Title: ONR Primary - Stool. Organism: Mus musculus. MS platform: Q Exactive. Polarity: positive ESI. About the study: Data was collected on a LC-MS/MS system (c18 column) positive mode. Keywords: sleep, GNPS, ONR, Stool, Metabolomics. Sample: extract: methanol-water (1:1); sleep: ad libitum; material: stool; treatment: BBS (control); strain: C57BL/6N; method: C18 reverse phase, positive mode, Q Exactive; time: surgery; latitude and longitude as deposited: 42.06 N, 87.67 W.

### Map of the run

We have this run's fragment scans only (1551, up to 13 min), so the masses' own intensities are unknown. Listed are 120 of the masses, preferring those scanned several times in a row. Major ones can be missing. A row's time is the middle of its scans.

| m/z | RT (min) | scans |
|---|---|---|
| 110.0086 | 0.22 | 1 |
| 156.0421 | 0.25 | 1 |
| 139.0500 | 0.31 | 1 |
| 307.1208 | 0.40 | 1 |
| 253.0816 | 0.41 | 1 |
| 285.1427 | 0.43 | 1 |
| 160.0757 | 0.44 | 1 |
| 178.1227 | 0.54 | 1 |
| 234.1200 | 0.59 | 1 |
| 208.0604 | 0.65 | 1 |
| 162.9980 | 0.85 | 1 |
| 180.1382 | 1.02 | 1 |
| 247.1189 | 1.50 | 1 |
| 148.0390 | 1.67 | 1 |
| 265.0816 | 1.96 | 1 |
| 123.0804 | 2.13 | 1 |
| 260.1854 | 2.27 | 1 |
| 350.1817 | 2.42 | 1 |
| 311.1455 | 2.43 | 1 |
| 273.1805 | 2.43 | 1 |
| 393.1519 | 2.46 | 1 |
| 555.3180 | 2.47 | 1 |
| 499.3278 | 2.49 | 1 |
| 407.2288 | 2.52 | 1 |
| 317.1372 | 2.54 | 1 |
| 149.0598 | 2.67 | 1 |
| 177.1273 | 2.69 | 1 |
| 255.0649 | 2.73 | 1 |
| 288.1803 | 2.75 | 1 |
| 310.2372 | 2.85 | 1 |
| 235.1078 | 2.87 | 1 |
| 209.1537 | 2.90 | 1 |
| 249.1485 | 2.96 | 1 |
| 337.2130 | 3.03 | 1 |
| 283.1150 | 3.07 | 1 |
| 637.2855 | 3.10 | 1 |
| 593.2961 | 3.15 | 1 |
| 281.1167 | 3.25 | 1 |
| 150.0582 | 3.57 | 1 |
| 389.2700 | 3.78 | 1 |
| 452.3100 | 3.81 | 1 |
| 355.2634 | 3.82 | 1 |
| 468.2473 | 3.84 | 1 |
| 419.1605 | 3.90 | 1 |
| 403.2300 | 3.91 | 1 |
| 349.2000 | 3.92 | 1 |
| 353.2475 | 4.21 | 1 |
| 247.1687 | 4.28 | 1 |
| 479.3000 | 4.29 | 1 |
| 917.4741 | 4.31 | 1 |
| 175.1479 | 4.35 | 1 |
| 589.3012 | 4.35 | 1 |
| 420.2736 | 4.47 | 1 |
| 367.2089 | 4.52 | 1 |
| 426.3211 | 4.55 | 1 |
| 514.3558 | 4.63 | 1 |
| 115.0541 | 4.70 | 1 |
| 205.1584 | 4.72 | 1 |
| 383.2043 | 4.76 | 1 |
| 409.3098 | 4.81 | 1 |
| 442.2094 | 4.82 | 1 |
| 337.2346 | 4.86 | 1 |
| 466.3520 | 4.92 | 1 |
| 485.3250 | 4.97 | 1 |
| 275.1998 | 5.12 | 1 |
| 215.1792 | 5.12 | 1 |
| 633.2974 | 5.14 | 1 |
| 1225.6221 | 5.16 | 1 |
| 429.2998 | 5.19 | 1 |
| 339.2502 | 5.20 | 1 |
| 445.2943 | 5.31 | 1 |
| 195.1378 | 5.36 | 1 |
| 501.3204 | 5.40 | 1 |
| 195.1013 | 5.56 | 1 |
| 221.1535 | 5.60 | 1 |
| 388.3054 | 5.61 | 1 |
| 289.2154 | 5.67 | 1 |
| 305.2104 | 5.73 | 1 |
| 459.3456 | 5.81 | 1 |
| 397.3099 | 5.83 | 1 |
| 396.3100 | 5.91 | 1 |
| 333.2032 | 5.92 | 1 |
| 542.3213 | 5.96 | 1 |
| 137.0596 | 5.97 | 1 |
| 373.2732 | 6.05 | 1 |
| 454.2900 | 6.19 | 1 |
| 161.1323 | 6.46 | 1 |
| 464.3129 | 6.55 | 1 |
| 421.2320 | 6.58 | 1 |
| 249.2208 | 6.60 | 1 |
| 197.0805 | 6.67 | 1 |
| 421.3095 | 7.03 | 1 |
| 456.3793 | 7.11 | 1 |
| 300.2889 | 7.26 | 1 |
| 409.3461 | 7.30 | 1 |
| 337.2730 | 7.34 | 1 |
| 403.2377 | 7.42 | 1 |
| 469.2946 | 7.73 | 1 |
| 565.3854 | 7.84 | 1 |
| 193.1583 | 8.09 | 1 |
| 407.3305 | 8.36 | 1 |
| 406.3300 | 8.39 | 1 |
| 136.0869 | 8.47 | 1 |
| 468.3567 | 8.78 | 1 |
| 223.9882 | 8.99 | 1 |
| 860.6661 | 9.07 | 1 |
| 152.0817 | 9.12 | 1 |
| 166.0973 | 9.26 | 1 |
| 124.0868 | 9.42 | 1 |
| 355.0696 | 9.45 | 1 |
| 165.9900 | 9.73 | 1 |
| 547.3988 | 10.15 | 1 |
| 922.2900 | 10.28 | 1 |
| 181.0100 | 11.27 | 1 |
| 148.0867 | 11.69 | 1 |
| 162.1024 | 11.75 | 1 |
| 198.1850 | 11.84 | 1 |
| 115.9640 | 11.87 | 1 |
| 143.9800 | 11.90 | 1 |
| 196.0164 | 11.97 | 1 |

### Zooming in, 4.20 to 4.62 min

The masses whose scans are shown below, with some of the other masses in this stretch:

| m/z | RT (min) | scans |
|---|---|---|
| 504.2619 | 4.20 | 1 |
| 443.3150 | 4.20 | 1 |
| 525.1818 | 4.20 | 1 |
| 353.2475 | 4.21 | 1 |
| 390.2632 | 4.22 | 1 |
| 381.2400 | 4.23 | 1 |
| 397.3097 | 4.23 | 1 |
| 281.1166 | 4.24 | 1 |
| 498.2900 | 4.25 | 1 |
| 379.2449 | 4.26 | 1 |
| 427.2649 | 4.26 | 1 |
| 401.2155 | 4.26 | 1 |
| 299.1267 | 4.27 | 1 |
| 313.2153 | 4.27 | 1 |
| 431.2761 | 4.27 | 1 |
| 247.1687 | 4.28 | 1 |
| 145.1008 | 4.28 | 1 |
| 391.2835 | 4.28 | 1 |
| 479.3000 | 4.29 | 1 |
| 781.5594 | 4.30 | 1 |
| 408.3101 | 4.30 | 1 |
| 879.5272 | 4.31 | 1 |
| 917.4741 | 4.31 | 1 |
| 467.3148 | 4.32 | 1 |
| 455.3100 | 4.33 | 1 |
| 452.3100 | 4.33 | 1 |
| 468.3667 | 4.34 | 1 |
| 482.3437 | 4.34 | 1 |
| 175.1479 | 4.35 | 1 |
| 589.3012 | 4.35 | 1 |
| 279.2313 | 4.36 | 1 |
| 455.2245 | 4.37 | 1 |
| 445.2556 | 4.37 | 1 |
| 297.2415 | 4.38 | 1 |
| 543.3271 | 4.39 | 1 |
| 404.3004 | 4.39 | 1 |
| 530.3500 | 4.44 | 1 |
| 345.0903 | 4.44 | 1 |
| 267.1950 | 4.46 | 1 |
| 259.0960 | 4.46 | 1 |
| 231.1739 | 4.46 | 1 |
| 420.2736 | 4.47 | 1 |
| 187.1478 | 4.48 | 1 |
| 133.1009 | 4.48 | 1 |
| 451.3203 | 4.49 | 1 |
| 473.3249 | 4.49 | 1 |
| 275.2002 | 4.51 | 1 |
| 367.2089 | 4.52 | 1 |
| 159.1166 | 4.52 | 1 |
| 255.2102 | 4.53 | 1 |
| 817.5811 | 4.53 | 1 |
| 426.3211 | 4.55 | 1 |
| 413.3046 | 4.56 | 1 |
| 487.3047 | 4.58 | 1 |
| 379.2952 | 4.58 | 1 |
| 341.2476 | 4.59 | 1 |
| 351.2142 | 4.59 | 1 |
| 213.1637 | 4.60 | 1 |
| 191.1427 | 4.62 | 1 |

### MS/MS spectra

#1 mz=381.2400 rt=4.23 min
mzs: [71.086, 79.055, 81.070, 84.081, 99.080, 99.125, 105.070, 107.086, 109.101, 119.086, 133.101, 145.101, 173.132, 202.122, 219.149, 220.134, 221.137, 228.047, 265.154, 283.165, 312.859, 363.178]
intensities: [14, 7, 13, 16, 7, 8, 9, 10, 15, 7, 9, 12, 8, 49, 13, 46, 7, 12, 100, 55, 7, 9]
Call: By mass alone: 173.132 C13H17+, 145.101 C11H13+, 133.101 C10H13+, 119.086 C9H11+, 109.101 C8H13+, 107.086 C8H11+, 105.070 C8H9+, 84.081 C5H10N+, 81.070 C6H9+, 79.055 C6H7+, 71.086 C5H11+.

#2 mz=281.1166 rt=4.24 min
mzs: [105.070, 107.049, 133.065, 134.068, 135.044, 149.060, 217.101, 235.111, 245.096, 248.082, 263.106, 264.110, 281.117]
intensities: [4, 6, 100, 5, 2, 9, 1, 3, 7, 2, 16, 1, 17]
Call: Composition C18H17O3+; not identified further.
Peaks: 281.117: C18H17O3+ (precursor); 263.106: C18H15O2+; 245.096: C18H13O+; 149.060: C9H9O2+; 133.065: C9H9O+; 107.049: C7H7O+

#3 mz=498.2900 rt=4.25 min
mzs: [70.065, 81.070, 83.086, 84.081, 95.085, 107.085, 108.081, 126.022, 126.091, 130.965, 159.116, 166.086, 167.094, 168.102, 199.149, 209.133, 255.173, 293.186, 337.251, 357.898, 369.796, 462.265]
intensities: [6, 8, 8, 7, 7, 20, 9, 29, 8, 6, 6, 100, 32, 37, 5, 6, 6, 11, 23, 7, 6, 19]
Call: By mass alone: 159.116 C12H15+, 126.091 C7H12NO+, 108.081 C7H10N+, 107.085 C8H11+, 95.085 C7H11+, 84.081 C5H10N+, 83.086 C6H11+, 81.070 C6H9+, 70.065 C4H8N+.

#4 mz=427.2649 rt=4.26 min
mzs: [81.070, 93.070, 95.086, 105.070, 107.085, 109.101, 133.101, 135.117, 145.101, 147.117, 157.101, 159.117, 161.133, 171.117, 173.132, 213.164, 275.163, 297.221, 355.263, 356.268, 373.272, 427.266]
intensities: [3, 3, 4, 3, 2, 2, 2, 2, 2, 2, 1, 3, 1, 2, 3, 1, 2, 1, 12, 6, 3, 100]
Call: By mass alone: 173.132 C13H17+, 171.117 C13H15+, 161.133 C12H17+, 159.117 C12H15+, 157.101 C12H13+, 147.117 C11H15+, 145.101 C11H13+, 135.117 C10H15+, 133.101 C10H13+, 109.101 C8H13+, 107.085 C8H11+, 105.070 C8H9+, 95.086 C7H11+, 93.070 C7H9+, 81.070 C6H9+.

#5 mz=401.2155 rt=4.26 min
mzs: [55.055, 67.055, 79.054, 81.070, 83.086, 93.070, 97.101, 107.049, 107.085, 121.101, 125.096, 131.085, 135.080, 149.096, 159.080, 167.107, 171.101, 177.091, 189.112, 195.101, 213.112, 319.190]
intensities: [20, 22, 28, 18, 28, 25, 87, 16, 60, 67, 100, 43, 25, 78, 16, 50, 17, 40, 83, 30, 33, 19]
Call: Ion C20H33O8+, likely [M+H]+ of C20H32O8; structure open.
Peaks: 319.190: C19H27O4+; 213.112: C11H17O4+; 195.101: C11H15O3+; 189.112: C9H17O4+; 177.091: C11H13O2+; 171.101: C9H15O3+; 167.107: C10H15O2+; 159.080: C11H11O+; 149.096: C10H13O+; 135.080: C9H11O+; 131.085: C10H11+; 125.096: C8H13O+; 121.101: C9H13+; 107.085: C8H11+; 107.049: C7H7O+; 97.101: C7H13+; 93.070: C7H9+; 83.086: C6H11+; 81.070: C6H9+; 79.054: C6H7+; 67.055: C5H7+; 55.055: C4H7+

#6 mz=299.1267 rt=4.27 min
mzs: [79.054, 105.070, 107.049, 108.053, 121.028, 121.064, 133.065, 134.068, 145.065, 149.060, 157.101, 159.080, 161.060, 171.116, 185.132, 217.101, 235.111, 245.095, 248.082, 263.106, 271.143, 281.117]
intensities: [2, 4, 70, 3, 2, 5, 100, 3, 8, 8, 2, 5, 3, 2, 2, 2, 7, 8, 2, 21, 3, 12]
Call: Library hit: Enterolactone; C18H18O4; [M+H]+; O=C1OCC(Cc2cccc(O)c2)C1Cc1cccc(O)c1.
Peaks: 281.117: C18H17O3+; 263.106: C18H15O2+; 245.095: C18H13O+; 235.111: C17H15O+; 217.101: C17H13+; 161.060: C10H9O2+; 159.080: C11H11O+; 149.060: C9H9O2+; 145.065: C10H9O+; 133.065: C9H9O+; 121.064: C8H9O+; 121.028: C7H5O2+; 107.049: C7H7O+ from *Cc1cccc(O)c1; 105.070: C8H9+; 79.054: C6H7+

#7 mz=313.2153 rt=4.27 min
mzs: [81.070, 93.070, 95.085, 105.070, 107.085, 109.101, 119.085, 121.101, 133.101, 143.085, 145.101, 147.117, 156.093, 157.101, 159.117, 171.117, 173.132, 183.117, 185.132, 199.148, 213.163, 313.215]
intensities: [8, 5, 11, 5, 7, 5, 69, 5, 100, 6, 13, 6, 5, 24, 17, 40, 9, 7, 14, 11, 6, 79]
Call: Tentative composition C21H29O2+.
Peaks: 313.215: C21H29O2+ (precursor); 213.163: C16H21+; 199.148: C15H19+; 185.132: C14H17+; 183.117: C14H15+; 173.132: C13H17+; 171.117: C13H15+; 159.117: C12H15+; 157.101: C12H13+; 147.117: C11H15+; 145.101: C11H13+; 143.085: C11H11+; 133.101: C10H13+; 121.101: C9H13+; 119.085: C9H11+; 109.101: C8H13+; 107.085: C8H11+; 105.070: C8H9+; 95.085: C7H11+; 93.070: C7H9+; 81.070: C6H9+

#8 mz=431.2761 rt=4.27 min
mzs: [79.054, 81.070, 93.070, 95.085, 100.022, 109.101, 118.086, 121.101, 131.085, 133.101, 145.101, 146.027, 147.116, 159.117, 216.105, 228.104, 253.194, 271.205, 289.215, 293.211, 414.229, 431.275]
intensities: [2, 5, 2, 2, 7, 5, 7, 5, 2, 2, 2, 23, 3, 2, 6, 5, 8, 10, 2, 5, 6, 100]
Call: Tentative composition C24H40NaO5+.

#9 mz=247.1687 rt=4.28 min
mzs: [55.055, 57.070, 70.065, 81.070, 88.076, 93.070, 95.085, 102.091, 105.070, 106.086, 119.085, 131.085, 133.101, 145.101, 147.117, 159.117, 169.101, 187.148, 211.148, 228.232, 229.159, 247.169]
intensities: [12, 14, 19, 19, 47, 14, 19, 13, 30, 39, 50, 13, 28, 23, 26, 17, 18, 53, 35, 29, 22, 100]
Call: Losses from the precursor: H2O to 229.159, 2 H2O to 211.148, C2H4O2 to 187.148. By mass alone: 159.117 C12H15+, 147.117 C11H15+, 145.101 C11H13+, 133.101 C10H13+, 131.085 C10H11+, 119.085 C9H11+, 105.070 C8H9+, 95.085 C7H11+, 93.070 C7H9+, 81.070 C6H9+, 70.065 C4H8N+, 57.070 C4H9+, 55.055 C4H7+.

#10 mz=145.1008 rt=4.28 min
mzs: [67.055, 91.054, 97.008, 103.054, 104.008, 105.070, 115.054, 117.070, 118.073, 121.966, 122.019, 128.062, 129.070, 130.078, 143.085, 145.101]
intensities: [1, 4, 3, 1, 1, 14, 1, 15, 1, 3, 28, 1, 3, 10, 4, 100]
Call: Composition C11H13+; not identified further.
Candidates for C11H14O [M+H-H2O]+, with the chance of each: 4-methyl-1,2,3,4-tetrahydronaphthalen-1-ol, CC1CCC(O)c2ccccc21 (0.04); 1-methyl-3,4-dihydro-2H-naphthalen-1-ol, CC1(O)CCCc2ccccc21 (0.04); 2,2-dimethyl-1,3-dihydroinden-1-ol, CC1(C)Cc2ccccc2C1O (0.03); something else (0.89)
Peaks: 145.101: C11H13+ (precursor); 130.078: C10H10+•; 129.070: C10H9+; 117.070: C9H9+; 115.054: C9H7+; 105.070: C8H9+; 103.054: C8H7+; 91.054: C7H7+

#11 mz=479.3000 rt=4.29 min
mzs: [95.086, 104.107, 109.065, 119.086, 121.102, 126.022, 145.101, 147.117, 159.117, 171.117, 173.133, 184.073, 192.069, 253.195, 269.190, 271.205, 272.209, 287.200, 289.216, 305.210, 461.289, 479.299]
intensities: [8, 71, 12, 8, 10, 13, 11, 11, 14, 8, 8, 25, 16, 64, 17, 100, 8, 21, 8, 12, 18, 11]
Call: Ion C27H43O7+, likely [M+H]+ of C27H42O7; structure open.
Peaks: 479.299: C27H43O7+ (precursor); 461.289: C27H41O6+; 305.210: C19H29O3+; 289.216: C19H29O2+; 287.200: C19H27O2+; 271.205: C19H27O+; 269.190: C19H25O+; 253.195: C19H25+; 173.133: C13H17+; 171.117: C13H15+; 159.117: C12H15+; 147.117: C11H15+; 145.101: C11H13+; 121.102: C9H13+; 119.086: C9H11+; 109.065: C7H9O+; 95.086: C7H11+

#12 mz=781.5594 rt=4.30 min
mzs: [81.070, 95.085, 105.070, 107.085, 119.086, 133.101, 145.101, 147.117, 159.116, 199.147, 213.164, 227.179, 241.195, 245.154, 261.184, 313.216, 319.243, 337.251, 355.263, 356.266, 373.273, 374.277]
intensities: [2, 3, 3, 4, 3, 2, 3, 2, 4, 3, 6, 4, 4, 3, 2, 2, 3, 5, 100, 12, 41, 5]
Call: Composition C48H77O8+; not identified further.
Peaks: 373.273: C24H37O3+; 355.263: C24H35O2+; 337.251: C24H33O+; 241.195: C18H25+; 213.164: C16H21+

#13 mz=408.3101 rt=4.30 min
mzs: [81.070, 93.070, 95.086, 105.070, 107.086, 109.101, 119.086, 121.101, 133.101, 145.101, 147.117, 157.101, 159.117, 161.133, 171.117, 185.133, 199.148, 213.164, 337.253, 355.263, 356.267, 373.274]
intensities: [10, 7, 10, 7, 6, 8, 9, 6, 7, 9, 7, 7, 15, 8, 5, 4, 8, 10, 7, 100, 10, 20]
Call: [M+NH4]+ of C24H38O4; a weak lead is 7alpha-hydroxy-3-oxo-5beta-cholan-24-oate, CC(CCC(=O)O)C1CCC2C3C(O)CC4CC(=O)CCC4(C)C3CCC12C or something close to it.
Peaks: 373.274: C24H37O3+; 355.263: C24H35O2+; 337.253: C24H33O+; 213.164: C16H21+; 199.148: C15H19+; 171.117: C13H15+; 161.133: C12H17+; 159.117: C12H15+; 157.101: C12H13+; 147.117: C11H15+; 145.101: C11H13+; 133.101: C10H13+; 121.101: C9H13+; 119.086: C9H11+; 109.101: C8H13+; 107.086: C8H11+; 105.070: C8H9+; 95.086: C7H11+; 93.070: C7H9+; 81.070: C6H9+

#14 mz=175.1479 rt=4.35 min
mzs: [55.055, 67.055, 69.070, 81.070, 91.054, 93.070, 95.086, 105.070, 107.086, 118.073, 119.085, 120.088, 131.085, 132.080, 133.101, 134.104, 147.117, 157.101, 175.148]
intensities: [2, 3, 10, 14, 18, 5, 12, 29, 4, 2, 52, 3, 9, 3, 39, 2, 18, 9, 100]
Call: Composition C13H19+; not identified further.
Peaks: 175.148: C13H19+ (precursor); 147.117: C11H15+; 133.101: C10H13+; 131.085: C10H11+; 119.085: C9H11+; 107.086: C8H11+; 105.070: C8H9+; 95.086: C7H11+; 93.070: C7H9+; 91.054: C7H7+; 81.070: C6H9+; 69.070: C5H9+; 67.055: C5H7+

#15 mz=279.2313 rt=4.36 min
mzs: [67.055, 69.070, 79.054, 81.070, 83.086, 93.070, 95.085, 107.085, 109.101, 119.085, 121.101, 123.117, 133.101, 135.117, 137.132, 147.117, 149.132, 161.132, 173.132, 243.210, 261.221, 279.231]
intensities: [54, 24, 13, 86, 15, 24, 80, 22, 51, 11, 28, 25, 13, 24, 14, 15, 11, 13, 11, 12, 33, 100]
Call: Composition C18H31O2+; not identified further.
Peaks: 279.231: C18H31O2+ (precursor); 261.221: C18H29O+; 243.210: C18H27+; 161.132: C12H17+; 149.132: C11H17+; 147.117: C11H15+; 137.132: C10H17+; 135.117: C10H15+; 133.101: C10H13+; 123.117: C9H15+; 121.101: C9H13+; 119.085: C9H11+; 109.101: C8H13+; 107.085: C8H11+; 95.085: C7H11+; 93.070: C7H9+; 83.086: C6H11+; 81.070: C6H9+; 79.054: C6H7+; 69.070: C5H9+; 67.055: C5H7+

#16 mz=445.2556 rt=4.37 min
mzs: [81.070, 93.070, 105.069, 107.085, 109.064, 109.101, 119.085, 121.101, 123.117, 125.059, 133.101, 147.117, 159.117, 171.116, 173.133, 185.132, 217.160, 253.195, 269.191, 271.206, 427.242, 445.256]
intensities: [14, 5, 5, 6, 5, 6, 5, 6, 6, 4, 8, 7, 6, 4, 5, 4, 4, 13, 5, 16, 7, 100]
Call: Tentative composition C24H38NaO6+. A better scan would help confirm this.
Peaks: 445.256: C24H38NaO6+ (precursor); 271.206: C19H27O+; 269.191: C19H25O+; 253.195: C19H25+; 185.132: C14H17+; 173.133: C13H17+; 159.117: C12H15+; 147.117: C11H15+; 133.101: C10H13+; 125.059: C7H9O2+; 123.117: C9H15+; 121.101: C9H13+; 119.085: C9H11+; 109.101: C8H13+; 109.064: C7H9O+; 107.085: C8H11+; 105.069: C8H9+; 93.070: C7H9+; 81.070: C6H9+

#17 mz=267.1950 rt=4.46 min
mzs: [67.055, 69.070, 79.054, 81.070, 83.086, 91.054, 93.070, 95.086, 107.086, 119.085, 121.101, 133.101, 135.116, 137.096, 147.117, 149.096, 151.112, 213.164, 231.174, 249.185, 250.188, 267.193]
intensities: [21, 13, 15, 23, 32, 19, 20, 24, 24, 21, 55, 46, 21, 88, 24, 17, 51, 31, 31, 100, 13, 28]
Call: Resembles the [M+H-2H2O]+ spectrum of FA 18:2;O3 (m/z 293.2111); the precursor differs by -C2H2. 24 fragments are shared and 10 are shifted. Ion formula C16H27O3+. Treat the relationship as a lead only.
Peaks: 267.193: C16H27O3+ (precursor); 249.185: C16H25O2+; 231.174: C16H23O+; 213.164: C16H21+; 151.112: C10H15O+; 149.096: C10H13O+; 147.117: C11H15+; 137.096: C9H13O+; 135.116: C10H15+; 133.101: C10H13+; 121.101: C9H13+; 119.085: C9H11+; 107.086: C8H11+; 95.086: C7H11+; 93.070: C7H9+; 91.054: C7H7+; 83.086: C6H11+; 81.070: C6H9+; 79.054: C6H7+; 69.070: C5H9+; 67.055: C5H7+

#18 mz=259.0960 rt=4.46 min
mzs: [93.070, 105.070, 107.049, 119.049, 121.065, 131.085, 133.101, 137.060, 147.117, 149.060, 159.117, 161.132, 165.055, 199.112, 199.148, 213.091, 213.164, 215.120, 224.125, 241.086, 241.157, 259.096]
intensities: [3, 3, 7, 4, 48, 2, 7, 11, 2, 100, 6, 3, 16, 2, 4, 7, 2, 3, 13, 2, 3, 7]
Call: Composition C15H15O4+; not identified further.
Peaks: 259.096: C15H15O4+ (precursor); 213.091: C14H13O2+; 165.055: C9H9O3+; 159.117: C12H15+; 149.060: C9H9O2+; 137.060: C8H9O2+; 121.065: C8H9O+; 107.049: C7H7O+

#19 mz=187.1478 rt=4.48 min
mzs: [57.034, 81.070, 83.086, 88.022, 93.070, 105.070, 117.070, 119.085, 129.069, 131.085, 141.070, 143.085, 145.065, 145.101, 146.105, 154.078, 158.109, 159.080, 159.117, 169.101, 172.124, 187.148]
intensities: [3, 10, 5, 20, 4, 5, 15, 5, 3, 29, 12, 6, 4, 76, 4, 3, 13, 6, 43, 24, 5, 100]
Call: Composition C14H19+; not identified further.
Peaks: 187.148: C14H19+ (precursor); 159.117: C12H15+; 158.109: C12H14+•; 145.101: C11H13+; 143.085: C11H11+; 131.085: C10H11+; 119.085: C9H11+; 117.070: C9H9+; 105.070: C8H9+; 93.070: C7H9+; 83.086: C6H11+; 81.070: C6H9+

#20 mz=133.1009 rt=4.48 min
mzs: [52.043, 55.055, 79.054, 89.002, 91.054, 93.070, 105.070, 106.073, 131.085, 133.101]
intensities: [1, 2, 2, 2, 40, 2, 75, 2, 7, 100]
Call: Composition C10H13+; not identified further.
Peaks: 133.101: C10H13+ (precursor); 105.070: C8H9+; 91.054: C7H7+

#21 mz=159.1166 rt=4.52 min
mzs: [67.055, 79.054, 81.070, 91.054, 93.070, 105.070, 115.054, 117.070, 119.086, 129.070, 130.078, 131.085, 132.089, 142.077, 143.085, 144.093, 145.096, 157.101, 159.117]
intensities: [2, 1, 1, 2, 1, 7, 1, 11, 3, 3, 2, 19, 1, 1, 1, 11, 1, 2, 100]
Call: Composition C12H15+; not identified further.
Peaks: 159.117: C12H15+ (precursor); 144.093: C11H12+•; 143.085: C11H11+; 131.085: C10H11+; 130.078: C10H10+•; 129.070: C10H9+; 119.086: C9H11+; 117.070: C9H9+; 115.054: C9H7+; 105.070: C8H9+; 93.070: C7H9+; 91.054: C7H7+; 81.070: C6H9+; 79.054: C6H7+; 67.055: C5H7+

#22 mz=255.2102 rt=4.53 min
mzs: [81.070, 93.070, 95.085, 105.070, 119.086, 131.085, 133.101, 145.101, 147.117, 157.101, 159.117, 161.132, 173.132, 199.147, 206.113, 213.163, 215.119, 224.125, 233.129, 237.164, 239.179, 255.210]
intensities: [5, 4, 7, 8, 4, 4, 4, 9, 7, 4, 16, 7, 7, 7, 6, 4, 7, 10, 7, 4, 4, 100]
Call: Composition C19H27+; not identified further.
Candidates, with the chance of each: Androsterone, CC12CCC3C(CCC4CC(O)CCC43C)C1CCC2=O as [M+H-2H2O]+ (0.17); CC12CCCC1C1=CC=C3C=CCCC3(C)C1CC2 as [M+H]+ (0.16); something else (0.67)
Peaks: 255.210: C19H27+ (precursor); 239.179: C18H23+; 213.163: C16H21+; 199.147: C15H19+; 173.132: C13H17+; 161.132: C12H17+; 159.117: C12H15+; 157.101: C12H13+; 147.117: C11H15+; 145.101: C11H13+; 133.101: C10H13+; 131.085: C10H11+; 119.086: C9H11+; 105.070: C8H9+; 95.085: C7H11+; 93.070: C7H9+; 81.070: C6H9+

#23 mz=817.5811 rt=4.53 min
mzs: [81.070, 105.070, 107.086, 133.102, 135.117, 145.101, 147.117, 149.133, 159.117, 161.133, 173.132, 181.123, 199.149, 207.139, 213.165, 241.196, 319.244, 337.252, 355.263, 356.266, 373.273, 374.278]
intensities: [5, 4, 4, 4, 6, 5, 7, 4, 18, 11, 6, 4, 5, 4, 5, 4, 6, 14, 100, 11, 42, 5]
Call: Composition C48H81O10+; not identified further. Class: Steroids and steroid derivatives.
Peaks: 373.273: C24H37O3+; 355.263: C24H35O2+; 337.252: C24H33O+; 199.149: C15H19+; 173.132: C13H17+; 161.133: C12H17+; 159.117: C12H15+; 147.117: C11H15+; 145.101: C11H13+; 135.117: C10H15+; 81.070: C6H9+

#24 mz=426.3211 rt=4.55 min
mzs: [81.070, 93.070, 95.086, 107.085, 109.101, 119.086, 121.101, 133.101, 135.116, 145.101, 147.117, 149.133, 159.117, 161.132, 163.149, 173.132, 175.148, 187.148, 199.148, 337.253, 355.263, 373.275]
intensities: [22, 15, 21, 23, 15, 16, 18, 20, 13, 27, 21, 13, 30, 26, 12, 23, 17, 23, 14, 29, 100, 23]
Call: Likely Muricholic acid, CC(CCC(=O)O)C1CCC2C3C(O)C(O)C4CC(O)CCC4(C)C3CCC12C (C24H40O5, [M+NH4]+).
Candidates for C24H40O5 [M+NH4]+, with the chance of each: Muricholic acid, CC(CCC(=O)O)C1CCC2C3C(O)C(O)C4CC(O)CCC4(C)C3CCC12C (0.71); CC(CCC(=O)O)C1CCC2C3C(O)CC4CC(O)CCC4(C)C3C(O)CC12C (0.05); something else (0.24)
Peaks: 373.275: C24H37O3+; 355.263: C24H35O2+; 337.253: C24H33O+; 199.148: C15H19+; 187.148: C14H19+; 175.148: C13H19+; 173.132: C13H17+; 163.149: C12H19+; 161.132: C12H17+; 159.117: C12H15+; 149.133: C11H17+; 147.117: C11H15+; 145.101: C11H13+; 135.116: C10H15+; 133.101: C10H13+; 121.101: C9H13+; 119.086: C9H11+; 109.101: C8H13+; 107.085: C8H11+; 95.086: C7H11+; 93.070: C7H9+; 81.070: C6H9+

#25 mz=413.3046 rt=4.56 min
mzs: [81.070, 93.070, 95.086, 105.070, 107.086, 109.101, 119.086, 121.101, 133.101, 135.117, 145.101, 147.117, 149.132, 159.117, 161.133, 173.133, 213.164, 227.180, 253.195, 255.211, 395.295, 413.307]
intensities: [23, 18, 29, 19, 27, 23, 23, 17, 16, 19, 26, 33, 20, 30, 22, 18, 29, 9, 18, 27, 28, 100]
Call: Composition C27H41O3+; not identified further.
Peaks: 413.307: C27H41O3+ (precursor); 395.295: C27H39O2+; 255.211: C19H27+; 253.195: C19H25+; 227.180: C17H23+; 213.164: C16H21+; 173.133: C13H17+; 161.133: C12H17+; 159.117: C12H15+; 149.132: C11H17+; 147.117: C11H15+; 145.101: C11H13+; 135.117: C10H15+; 133.101: C10H13+; 121.101: C9H13+; 119.086: C9H11+; 109.101: C8H13+; 107.086: C8H11+; 105.070: C8H9+; 95.086: C7H11+; 93.070: C7H9+; 81.070: C6H9+

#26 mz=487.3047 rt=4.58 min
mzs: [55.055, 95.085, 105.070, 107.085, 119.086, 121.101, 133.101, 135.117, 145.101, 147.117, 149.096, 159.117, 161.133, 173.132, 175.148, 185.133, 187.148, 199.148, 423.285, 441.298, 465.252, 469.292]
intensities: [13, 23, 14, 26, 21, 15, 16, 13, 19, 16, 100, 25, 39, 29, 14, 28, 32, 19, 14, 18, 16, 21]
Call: Composition C29H43O6+; not identified further.
Peaks: 441.298: C28H41O4+; 199.148: C15H19+; 187.148: C14H19+; 185.133: C14H17+; 175.148: C13H19+; 173.132: C13H17+; 161.133: C12H17+; 159.117: C12H15+; 149.096: C10H13O+; 147.117: C11H15+; 145.101: C11H13+; 135.117: C10H15+; 133.101: C10H13+; 121.101: C9H13+; 119.086: C9H11+; 107.085: C8H11+; 105.070: C8H9+; 95.085: C7H11+; 55.055: C4H7+

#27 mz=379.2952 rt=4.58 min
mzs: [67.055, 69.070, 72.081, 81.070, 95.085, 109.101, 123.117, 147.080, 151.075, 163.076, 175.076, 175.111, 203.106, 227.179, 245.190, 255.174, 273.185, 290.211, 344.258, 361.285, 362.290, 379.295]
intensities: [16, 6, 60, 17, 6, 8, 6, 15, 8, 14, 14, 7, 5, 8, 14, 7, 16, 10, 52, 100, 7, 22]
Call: Ion C22H39N2O3+, likely [M+H]+ of C22H38N2O3; structure open.
Peaks: 379.295: C22H39N2O3+ (precursor); 361.285: C22H37N2O2+; 344.258: C22H34NO2+; 290.211: C18H28NO2+; 245.190: C17H25O+; 203.106: C13H15O2+; 175.111: C12H15O+; 175.076: C11H11O2+; 163.076: C10H11O2+; 151.075: C9H11O2+; 147.080: C10H11O+; 123.117: C9H15+; 109.101: C8H13+; 95.085: C7H11+; 81.070: C6H9+; 72.081: C4H10N+; 69.070: C5H9+; 67.055: C5H7+

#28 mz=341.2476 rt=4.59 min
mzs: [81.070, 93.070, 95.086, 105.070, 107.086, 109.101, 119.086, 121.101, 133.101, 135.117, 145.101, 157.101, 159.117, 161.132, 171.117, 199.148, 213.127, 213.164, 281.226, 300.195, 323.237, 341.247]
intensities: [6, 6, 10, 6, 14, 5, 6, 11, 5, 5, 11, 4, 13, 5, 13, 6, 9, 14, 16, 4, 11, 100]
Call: Ion C23H33O2+, likely [M+H-2H2O]+ of C23H36O4; structure open. Class: Steroids and steroid derivatives.
Candidates for C23H36O4 [M+H-2H2O]+, with the chance of each: CC(CC(=O)O)C1CCC2C3C=CC4CC(O)CCC4(C)C3CC(O)C12C (0.08); CC(CC(=O)O)C1C=CC2C3C(O)CC4CC(O)CCC4(C)C3CCC12C (in silico) (0.03); something else (0.89)
Peaks: 341.247: C23H33O2+ (precursor); 323.237: C23H31O+; 281.226: C21H29+; 213.164: C16H21+; 213.127: C15H17O+; 199.148: C15H19+; 171.117: C13H15+; 161.132: C12H17+; 159.117: C12H15+; 157.101: C12H13+; 145.101: C11H13+; 135.117: C10H15+; 133.101: C10H13+; 121.101: C9H13+; 119.086: C9H11+; 109.101: C8H13+; 107.086: C8H11+; 105.070: C8H9+; 95.086: C7H11+; 93.070: C7H9+; 81.070: C6H9+

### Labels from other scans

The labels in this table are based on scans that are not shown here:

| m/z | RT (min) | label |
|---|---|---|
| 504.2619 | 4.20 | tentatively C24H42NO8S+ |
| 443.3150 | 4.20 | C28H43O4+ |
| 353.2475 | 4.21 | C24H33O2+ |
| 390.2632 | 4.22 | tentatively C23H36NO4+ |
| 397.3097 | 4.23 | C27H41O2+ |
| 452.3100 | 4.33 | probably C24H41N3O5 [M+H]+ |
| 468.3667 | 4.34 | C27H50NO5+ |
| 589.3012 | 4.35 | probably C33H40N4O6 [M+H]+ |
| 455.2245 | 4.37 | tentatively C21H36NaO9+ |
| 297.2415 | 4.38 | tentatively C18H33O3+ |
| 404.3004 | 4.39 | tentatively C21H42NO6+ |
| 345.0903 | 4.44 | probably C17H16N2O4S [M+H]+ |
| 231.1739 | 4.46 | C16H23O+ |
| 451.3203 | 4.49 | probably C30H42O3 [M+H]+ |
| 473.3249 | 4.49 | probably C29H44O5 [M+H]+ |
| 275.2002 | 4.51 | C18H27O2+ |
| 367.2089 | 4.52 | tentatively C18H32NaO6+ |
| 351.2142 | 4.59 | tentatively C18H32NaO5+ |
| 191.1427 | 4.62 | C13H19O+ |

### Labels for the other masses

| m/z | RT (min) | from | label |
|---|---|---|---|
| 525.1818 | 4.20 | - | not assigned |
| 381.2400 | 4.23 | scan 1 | not assigned |
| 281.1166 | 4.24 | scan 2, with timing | probably [M+H-H2O]+ of the molecule that gives 299.1267 (putatively Enterolactone) |
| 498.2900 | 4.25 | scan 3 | not assigned |
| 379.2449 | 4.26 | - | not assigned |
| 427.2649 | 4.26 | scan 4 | not assigned |
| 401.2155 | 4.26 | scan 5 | probably C20H32O8 [M+H]+ |
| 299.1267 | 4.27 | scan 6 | putatively Enterolactone, C18H18O4 [M+H]+ |
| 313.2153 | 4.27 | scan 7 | tentatively C21H29O2+ |
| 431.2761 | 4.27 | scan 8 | tentatively C24H40NaO5+ |
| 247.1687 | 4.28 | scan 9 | not assigned |
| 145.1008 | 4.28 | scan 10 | C11H13+ |
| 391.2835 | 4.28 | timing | probably [M+H]+ of the molecule that gives 408.3101 (tentatively 7alpha-hydroxy-3-oxo-5beta-cholan-24-oate or an isomer) |
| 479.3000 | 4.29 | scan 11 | probably C27H42O7 [M+H]+ |
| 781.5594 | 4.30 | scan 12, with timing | probably [2M+H]+ of the molecule that gives 408.3101 (tentatively 7alpha-hydroxy-3-oxo-5beta-cholan-24-oate or an isomer) |
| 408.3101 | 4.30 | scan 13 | tentatively 7alpha-hydroxy-3-oxo-5beta-cholan-24-oate or an isomer, C24H38O4 [M+NH4]+ |
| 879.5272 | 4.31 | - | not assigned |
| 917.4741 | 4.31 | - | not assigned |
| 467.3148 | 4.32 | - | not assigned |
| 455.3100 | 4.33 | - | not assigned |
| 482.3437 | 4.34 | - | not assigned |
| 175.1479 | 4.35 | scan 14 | C13H19+ |
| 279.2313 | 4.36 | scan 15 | C18H31O2+ |
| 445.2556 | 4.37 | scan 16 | tentatively C24H38NaO6+ |
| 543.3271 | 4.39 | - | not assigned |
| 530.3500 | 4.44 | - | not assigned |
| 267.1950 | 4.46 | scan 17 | C16H27O3+ |
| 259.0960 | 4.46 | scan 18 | C15H15O4+ |
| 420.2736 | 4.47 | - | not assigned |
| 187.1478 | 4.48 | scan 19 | C14H19+ |
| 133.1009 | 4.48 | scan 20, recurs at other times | C10H13+ (perhaps background, or a peak's tail) |
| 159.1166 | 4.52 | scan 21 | C12H15+ |
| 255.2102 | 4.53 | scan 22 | C19H27+ |
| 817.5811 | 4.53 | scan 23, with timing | probably [2M+H]+ of the molecule that gives 426.3211 (likely Muricholic acid) |
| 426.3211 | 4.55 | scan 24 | likely Muricholic acid, C24H40O5 [M+NH4]+ |
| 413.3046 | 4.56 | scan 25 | C27H41O3+ |
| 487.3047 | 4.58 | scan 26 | C29H43O6+ |
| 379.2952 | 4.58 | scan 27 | probably C22H38N2O3 [M+H]+ |
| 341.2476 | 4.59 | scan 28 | probably C23H36O4 [M+H-2H2O]+ |
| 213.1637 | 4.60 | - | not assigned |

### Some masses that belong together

- At 4.27 min, 2 masses probably come from one molecule, putatively Enterolactone (C18H18O4): 299.1267 [M+H]+ and 281.1166 [M+H-H2O]+.
- At 4.30 min, 3 masses probably come from one molecule, tentatively 7alpha-hydroxy-3-oxo-5beta-cholan-24-oate or an isomer (C24H38O4): 408.3101 [M+NH4]+, 391.2835 [M+H]+ and 781.5594 [2M+H]+.
- At 4.55 min, 2 masses probably come from one molecule, likely Muricholic acid (C24H40O5): 426.3211 [M+NH4]+ and 817.5811 [2M+H]+.